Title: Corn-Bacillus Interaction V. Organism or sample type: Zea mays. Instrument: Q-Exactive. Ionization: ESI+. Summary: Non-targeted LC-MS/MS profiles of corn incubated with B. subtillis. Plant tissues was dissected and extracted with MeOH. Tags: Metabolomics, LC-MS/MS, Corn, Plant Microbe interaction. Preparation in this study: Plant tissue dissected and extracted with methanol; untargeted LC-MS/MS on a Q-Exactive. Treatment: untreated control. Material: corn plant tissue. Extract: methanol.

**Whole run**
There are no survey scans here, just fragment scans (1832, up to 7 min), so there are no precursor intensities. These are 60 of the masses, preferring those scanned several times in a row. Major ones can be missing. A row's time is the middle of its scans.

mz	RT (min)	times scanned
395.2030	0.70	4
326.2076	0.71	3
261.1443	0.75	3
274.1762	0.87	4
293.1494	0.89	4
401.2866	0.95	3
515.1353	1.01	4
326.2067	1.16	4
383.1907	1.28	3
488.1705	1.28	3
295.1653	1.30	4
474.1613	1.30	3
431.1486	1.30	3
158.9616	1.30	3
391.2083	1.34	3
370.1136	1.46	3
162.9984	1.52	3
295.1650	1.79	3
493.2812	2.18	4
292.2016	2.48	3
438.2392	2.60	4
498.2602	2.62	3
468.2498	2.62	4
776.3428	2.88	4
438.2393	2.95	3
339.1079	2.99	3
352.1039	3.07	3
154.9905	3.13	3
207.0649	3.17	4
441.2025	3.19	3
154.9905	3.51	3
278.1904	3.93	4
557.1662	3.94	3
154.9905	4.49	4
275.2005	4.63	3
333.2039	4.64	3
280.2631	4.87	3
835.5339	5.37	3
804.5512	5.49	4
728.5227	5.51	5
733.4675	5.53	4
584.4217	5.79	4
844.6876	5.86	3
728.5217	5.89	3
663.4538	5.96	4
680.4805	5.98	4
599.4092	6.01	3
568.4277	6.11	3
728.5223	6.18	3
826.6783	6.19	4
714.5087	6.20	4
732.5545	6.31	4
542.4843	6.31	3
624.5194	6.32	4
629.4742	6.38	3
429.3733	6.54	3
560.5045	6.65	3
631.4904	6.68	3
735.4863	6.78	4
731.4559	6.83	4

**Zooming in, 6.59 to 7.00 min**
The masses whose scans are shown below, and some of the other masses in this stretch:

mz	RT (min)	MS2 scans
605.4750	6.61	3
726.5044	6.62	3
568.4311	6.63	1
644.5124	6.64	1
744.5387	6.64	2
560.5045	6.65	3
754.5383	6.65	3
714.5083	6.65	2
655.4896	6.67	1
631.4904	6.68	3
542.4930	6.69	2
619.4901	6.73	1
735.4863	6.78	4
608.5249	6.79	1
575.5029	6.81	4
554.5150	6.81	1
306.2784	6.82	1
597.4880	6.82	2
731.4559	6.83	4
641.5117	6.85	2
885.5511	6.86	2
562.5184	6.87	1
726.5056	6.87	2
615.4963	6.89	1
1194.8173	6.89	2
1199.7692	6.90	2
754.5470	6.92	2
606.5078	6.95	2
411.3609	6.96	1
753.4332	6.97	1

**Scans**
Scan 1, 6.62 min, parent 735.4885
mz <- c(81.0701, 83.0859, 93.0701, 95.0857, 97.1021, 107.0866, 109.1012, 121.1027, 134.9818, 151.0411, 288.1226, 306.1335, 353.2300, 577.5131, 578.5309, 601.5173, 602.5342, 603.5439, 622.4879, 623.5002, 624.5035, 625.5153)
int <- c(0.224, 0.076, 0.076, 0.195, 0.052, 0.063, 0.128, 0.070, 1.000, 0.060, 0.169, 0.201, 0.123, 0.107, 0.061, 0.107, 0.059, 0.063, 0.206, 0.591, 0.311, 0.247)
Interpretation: Best ion formula, uncertain: C40H73NaO8P+. Another ion of the same compound would help confirm this.
Peaks: m/z 81.0701 C6H9+ | m/z 83.0859 C6H11+ | m/z 93.0701 C7H9+ | m/z 95.0857 C7H11+ | m/z 97.1021 C7H13+ | m/z 109.1012 C8H13+ | m/z 134.9818 CH5NaO4P+ | m/z 353.2300 C18H34NaO5+ | m/z 625.5153 C39H70NaO4+

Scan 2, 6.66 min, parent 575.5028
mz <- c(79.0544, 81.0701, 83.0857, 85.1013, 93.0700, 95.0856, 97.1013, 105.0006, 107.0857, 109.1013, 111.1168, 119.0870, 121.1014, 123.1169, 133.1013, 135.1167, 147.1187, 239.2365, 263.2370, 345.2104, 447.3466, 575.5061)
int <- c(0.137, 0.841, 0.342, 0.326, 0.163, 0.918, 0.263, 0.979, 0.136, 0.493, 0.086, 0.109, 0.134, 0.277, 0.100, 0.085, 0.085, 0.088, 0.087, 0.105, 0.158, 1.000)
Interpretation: Fragments with one fitting formula: 135.1167 C10H15+, 133.1013 C10H13+, 123.1169 C9H15+, 121.1014 C9H13+, 111.1168 C8H15+, 109.1013 C8H13+, 107.0857 C8H11+, 97.1013 C7H13+, 95.0856 C7H11+, 93.0700 C7H9+, 85.1013 C6H13+, 83.0857 C6H11+, 81.0701 C6H9+, 79.0544 C6H7+.

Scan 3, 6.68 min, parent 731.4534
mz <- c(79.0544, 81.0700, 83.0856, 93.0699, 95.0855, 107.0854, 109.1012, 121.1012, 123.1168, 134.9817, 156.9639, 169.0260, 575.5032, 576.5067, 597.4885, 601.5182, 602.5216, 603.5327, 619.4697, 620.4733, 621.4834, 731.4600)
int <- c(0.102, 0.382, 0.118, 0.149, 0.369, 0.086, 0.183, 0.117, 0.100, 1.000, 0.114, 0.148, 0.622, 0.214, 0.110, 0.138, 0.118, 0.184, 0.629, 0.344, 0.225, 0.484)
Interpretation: Fragments with one fitting formula: 123.1168 C9H15+, 121.1012 C9H13+, 109.1012 C8H13+, 107.0854 C8H11+, 95.0855 C7H11+, 93.0699 C7H9+, 83.0856 C6H11+, 81.0700 C6H9+, 79.0544 C6H7+.

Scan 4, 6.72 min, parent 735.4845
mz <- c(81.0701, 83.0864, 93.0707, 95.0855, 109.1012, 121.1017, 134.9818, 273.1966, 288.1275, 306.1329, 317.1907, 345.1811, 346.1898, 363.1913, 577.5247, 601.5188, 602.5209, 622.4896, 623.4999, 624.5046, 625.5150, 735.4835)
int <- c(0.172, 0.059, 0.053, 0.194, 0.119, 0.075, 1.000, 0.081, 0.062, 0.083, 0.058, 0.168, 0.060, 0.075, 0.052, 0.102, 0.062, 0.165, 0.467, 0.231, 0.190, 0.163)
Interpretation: Fragments with one fitting formula: 121.1017 C9H13+, 109.1012 C8H13+, 95.0855 C7H11+, 93.0707 C7H9+, 83.0864 C6H11+, 81.0701 C6H9+.

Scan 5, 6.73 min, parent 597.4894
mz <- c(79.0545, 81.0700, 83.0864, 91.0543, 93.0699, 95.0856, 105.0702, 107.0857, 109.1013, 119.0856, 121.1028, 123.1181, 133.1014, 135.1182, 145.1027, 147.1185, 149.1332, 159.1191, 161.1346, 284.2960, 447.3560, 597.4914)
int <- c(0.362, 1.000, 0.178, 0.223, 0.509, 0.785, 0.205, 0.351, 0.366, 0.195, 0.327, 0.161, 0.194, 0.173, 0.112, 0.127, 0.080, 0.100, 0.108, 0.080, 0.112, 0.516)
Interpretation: Best ion formula, uncertain: C39H65O4+.
Peaks: m/z 79.0545 C6H7+ | m/z 81.0700 C6H9+ | m/z 83.0864 C6H11+ | m/z 91.0543 C7H7+ | m/z 93.0699 C7H9+ | m/z 95.0856 C7H11+ | m/z 105.0702 C8H9+ | m/z 107.0857 C8H11+ | m/z 109.1013 C8H13+ | m/z 119.0856 C9H11+ | m/z 133.1014 C10H13+ | m/z 149.1332 C11H17+ | m/z 597.4914 C39H65O4+ (precursor)

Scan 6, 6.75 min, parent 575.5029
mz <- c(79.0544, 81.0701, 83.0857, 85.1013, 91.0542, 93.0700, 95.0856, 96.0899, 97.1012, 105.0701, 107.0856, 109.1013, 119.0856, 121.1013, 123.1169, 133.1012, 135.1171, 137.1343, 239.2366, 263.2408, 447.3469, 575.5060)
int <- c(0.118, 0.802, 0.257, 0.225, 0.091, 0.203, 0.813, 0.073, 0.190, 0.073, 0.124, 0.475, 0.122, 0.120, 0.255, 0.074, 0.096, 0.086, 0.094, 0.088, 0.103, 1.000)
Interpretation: Tentative formulas, best first: C37H67O4+, score 0.58. Assuming C37H67O4+: assigned ions: 447.3469 C28H47O4+, 239.2366 C16H31O+, 135.1171 C10H15+, 133.1012 C10H13+, 123.1169 C9H15+, 121.1013 C9H13+, 119.0856 C9H11+, 109.1013 C8H13+, 107.0856 C8H11+, 105.0701 C8H9+, 97.1012 C7H13+, 95.0856 C7H11+, 93.0700 C7H9+, 91.0542 C7H7+, 85.1013 C6H13+, 83.0857 C6H11+, 81.0701 C6H9+, 79.0544 C6H7+.

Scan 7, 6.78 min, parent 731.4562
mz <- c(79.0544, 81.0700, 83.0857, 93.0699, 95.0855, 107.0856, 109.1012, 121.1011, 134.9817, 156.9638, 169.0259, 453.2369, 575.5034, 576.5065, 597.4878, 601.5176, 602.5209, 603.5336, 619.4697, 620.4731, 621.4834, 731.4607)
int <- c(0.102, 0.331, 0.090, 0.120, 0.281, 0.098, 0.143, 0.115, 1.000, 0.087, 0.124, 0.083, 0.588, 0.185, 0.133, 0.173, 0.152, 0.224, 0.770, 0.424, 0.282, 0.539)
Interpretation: Fragments with one fitting formula: 121.1011 C9H13+, 109.1012 C8H13+, 107.0856 C8H11+, 95.0855 C7H11+, 93.0699 C7H9+, 83.0857 C6H11+, 81.0700 C6H9+, 79.0544 C6H7+.

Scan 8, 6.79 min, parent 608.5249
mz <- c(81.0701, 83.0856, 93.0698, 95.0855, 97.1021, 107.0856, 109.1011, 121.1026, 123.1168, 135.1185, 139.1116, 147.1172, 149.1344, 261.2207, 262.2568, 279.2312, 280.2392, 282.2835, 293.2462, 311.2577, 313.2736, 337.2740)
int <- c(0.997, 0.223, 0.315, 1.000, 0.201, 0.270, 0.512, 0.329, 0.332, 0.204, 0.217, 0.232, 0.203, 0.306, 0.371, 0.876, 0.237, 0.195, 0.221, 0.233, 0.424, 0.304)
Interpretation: Ion C37H70NO5+, likely [M+NH4]+ of C37H66O5; structure open.
Peaks: m/z 81.0701 C6H9+ | m/z 83.0856 C6H11+ | m/z 93.0698 C7H9+ | m/z 95.0855 C7H11+ | m/z 97.1021 C7H13+ | m/z 107.0856 C8H11+ | m/z 109.1011 C8H13+ | m/z 123.1168 C9H15+ | m/z 139.1116 C9H15O+ | m/z 147.1172 C11H15+ | m/z 261.2207 C18H29O+ | m/z 279.2312 C18H31O2+ | m/z 293.2462 C19H33O2+ | m/z 311.2577 C19H35O3+ | m/z 313.2736 C19H37O3+ | m/z 337.2740 C21H37O3+

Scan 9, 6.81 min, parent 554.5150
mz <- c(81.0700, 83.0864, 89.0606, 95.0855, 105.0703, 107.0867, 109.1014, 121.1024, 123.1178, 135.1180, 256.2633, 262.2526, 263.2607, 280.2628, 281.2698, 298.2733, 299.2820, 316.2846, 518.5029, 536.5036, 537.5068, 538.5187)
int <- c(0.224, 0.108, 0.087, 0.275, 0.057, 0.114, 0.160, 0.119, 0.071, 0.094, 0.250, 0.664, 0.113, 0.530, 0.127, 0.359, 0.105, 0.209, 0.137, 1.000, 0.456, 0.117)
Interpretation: Composition C34H68NO4+; not identified further.
Peaks: m/z 81.0700 C6H9+ | m/z 83.0864 C6H11+ | m/z 95.0855 C7H11+ | m/z 105.0703 C8H9+ | m/z 109.1014 C8H13+ | m/z 123.1178 C9H15+ | m/z 256.2633 C16H34NO+ | m/z 262.2526 C18H32N+ | m/z 280.2628 C18H34NO+ | m/z 298.2733 C18H36NO2+ | m/z 316.2846 C18H38NO3+ | m/z 536.5036 C34H66NO3+

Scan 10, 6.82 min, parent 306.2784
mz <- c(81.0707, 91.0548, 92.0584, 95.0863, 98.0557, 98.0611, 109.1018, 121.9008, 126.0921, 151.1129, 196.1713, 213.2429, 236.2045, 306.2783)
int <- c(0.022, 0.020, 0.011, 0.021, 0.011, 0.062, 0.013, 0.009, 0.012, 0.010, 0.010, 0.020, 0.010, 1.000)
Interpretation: Best ion formula, uncertain: C20H36NO+. Possibly formed in the source.
Peaks: m/z 81.0707 C6H9+ | m/z 91.0548 C7H7+ | m/z 95.0863 C7H11+ | m/z 98.0611 C5H8NO+ | m/z 109.1018 C8H13+ | m/z 126.0921 C7H12NO+ | m/z 306.2783 C20H36NO+ (precursor)

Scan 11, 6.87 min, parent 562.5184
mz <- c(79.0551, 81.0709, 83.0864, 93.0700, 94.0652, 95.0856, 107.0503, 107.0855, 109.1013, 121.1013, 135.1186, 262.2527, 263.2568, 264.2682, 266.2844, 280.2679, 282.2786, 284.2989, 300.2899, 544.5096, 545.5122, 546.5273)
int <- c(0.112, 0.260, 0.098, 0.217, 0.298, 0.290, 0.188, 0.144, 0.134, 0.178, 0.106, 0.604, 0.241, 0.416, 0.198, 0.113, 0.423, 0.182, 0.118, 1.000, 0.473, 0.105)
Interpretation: Fragments are those of a ceramide. Mass fits Cer 36:3;O2, C36H67NO3, as [M+H]+. Only the total of carbons and double bonds is known.
Peaks: m/z 79.0551 C6H7+ | m/z 81.0709 C6H9+ | m/z 83.0864 C6H11+ | m/z 93.0700 C7H9+ | m/z 94.0652 C6H8N+ | m/z 95.0856 C7H11+ | m/z 107.0855 C8H11+ | m/z 109.1013 C8H13+ | m/z 121.1013 C9H13+ | m/z 262.2527 C18H32N+ | m/z 264.2682 C18H34N+ | m/z 266.2844 C18H36N+ | m/z 282.2786 C18H36NO+ | m/z 300.2899 C18H38NO2+ | m/z 544.5096 C36H66NO2+

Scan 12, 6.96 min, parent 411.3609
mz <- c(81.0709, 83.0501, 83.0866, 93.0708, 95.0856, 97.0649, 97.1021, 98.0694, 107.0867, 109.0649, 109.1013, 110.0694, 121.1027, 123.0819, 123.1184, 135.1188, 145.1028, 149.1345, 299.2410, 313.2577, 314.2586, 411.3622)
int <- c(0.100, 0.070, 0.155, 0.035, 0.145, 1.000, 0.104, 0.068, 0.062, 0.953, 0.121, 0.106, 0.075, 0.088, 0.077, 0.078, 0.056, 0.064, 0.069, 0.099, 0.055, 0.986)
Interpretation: Ion C29H47O+, likely [M+H]+ of C29H46O; structure open.
Possible structures for C29H46O [M+H]+ (probability): Stigmasta-4,22-dien-3-one, CCC(C=CC(C)C1CCC2C3CCC4=CC(=O)CCC4(C)C3CCC12C)C(C)C (21%) | C=C(CCC(C)C1CCC2C3CCC4=CC(=O)CCC4(C)C3CCC12C)C(C)CC (3%) | not listed (76%)
Peaks: m/z 81.0709 C6H9+ | m/z 83.0501 C5H7O+ | m/z 83.0866 C6H11+ | m/z 95.0856 C7H11+ | m/z 97.0649 C6H9O+ | m/z 97.1021 C7H13+ | m/z 109.0649 C7H9O+ | m/z 109.1013 C8H13+ | m/z 411.3622 C29H47O+ (precursor)

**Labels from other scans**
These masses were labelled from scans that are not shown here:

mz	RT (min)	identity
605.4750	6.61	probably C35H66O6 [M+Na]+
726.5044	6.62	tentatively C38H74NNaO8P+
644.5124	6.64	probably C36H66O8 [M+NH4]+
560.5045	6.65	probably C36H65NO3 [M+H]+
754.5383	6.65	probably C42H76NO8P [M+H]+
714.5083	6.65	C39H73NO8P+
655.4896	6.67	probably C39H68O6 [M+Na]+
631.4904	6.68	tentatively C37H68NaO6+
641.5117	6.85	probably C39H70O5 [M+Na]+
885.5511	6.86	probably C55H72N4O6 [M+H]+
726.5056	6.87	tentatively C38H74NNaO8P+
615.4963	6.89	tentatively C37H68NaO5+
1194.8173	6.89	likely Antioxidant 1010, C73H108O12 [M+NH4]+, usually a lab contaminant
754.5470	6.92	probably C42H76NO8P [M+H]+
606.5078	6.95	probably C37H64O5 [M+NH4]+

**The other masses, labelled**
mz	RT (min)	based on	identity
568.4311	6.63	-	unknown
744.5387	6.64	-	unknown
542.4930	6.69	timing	probably [M+H-H2O]+ of the molecule that gives 560.5045 (C36H65NO3)
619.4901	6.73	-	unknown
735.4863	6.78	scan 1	tentatively C40H73NaO8P+
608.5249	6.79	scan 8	probably C37H66O5 [M+NH4]+
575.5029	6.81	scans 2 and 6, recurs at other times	unknown (perhaps background, or a peak's tail)
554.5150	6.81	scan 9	C34H68NO4+
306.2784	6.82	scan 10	tentatively C20H36NO+
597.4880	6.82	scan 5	tentatively C39H65O4+
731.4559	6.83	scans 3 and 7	unknown
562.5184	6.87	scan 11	Cer 36:3;O2, C36H67NO3 [M+H]+
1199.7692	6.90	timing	probably [M+Na]+ of the molecule that gives 1194.8173 (likely Antioxidant 1010), usually a lab contaminant
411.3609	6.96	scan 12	probably C29H46O [M+H]+
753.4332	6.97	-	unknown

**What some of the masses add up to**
- At 6.65 min, 2 masses probably come from one molecule, C36H65NO3: 560.5045 [M+H]+ and 542.4930 [M+H-H2O]+.
- At 6.89 min, 2 masses probably come from one molecule, likely Antioxidant 1010 (C73H108O12), usually a lab contaminant: 1194.8173 [M+NH4]+ and 1199.7692 [M+Na]+.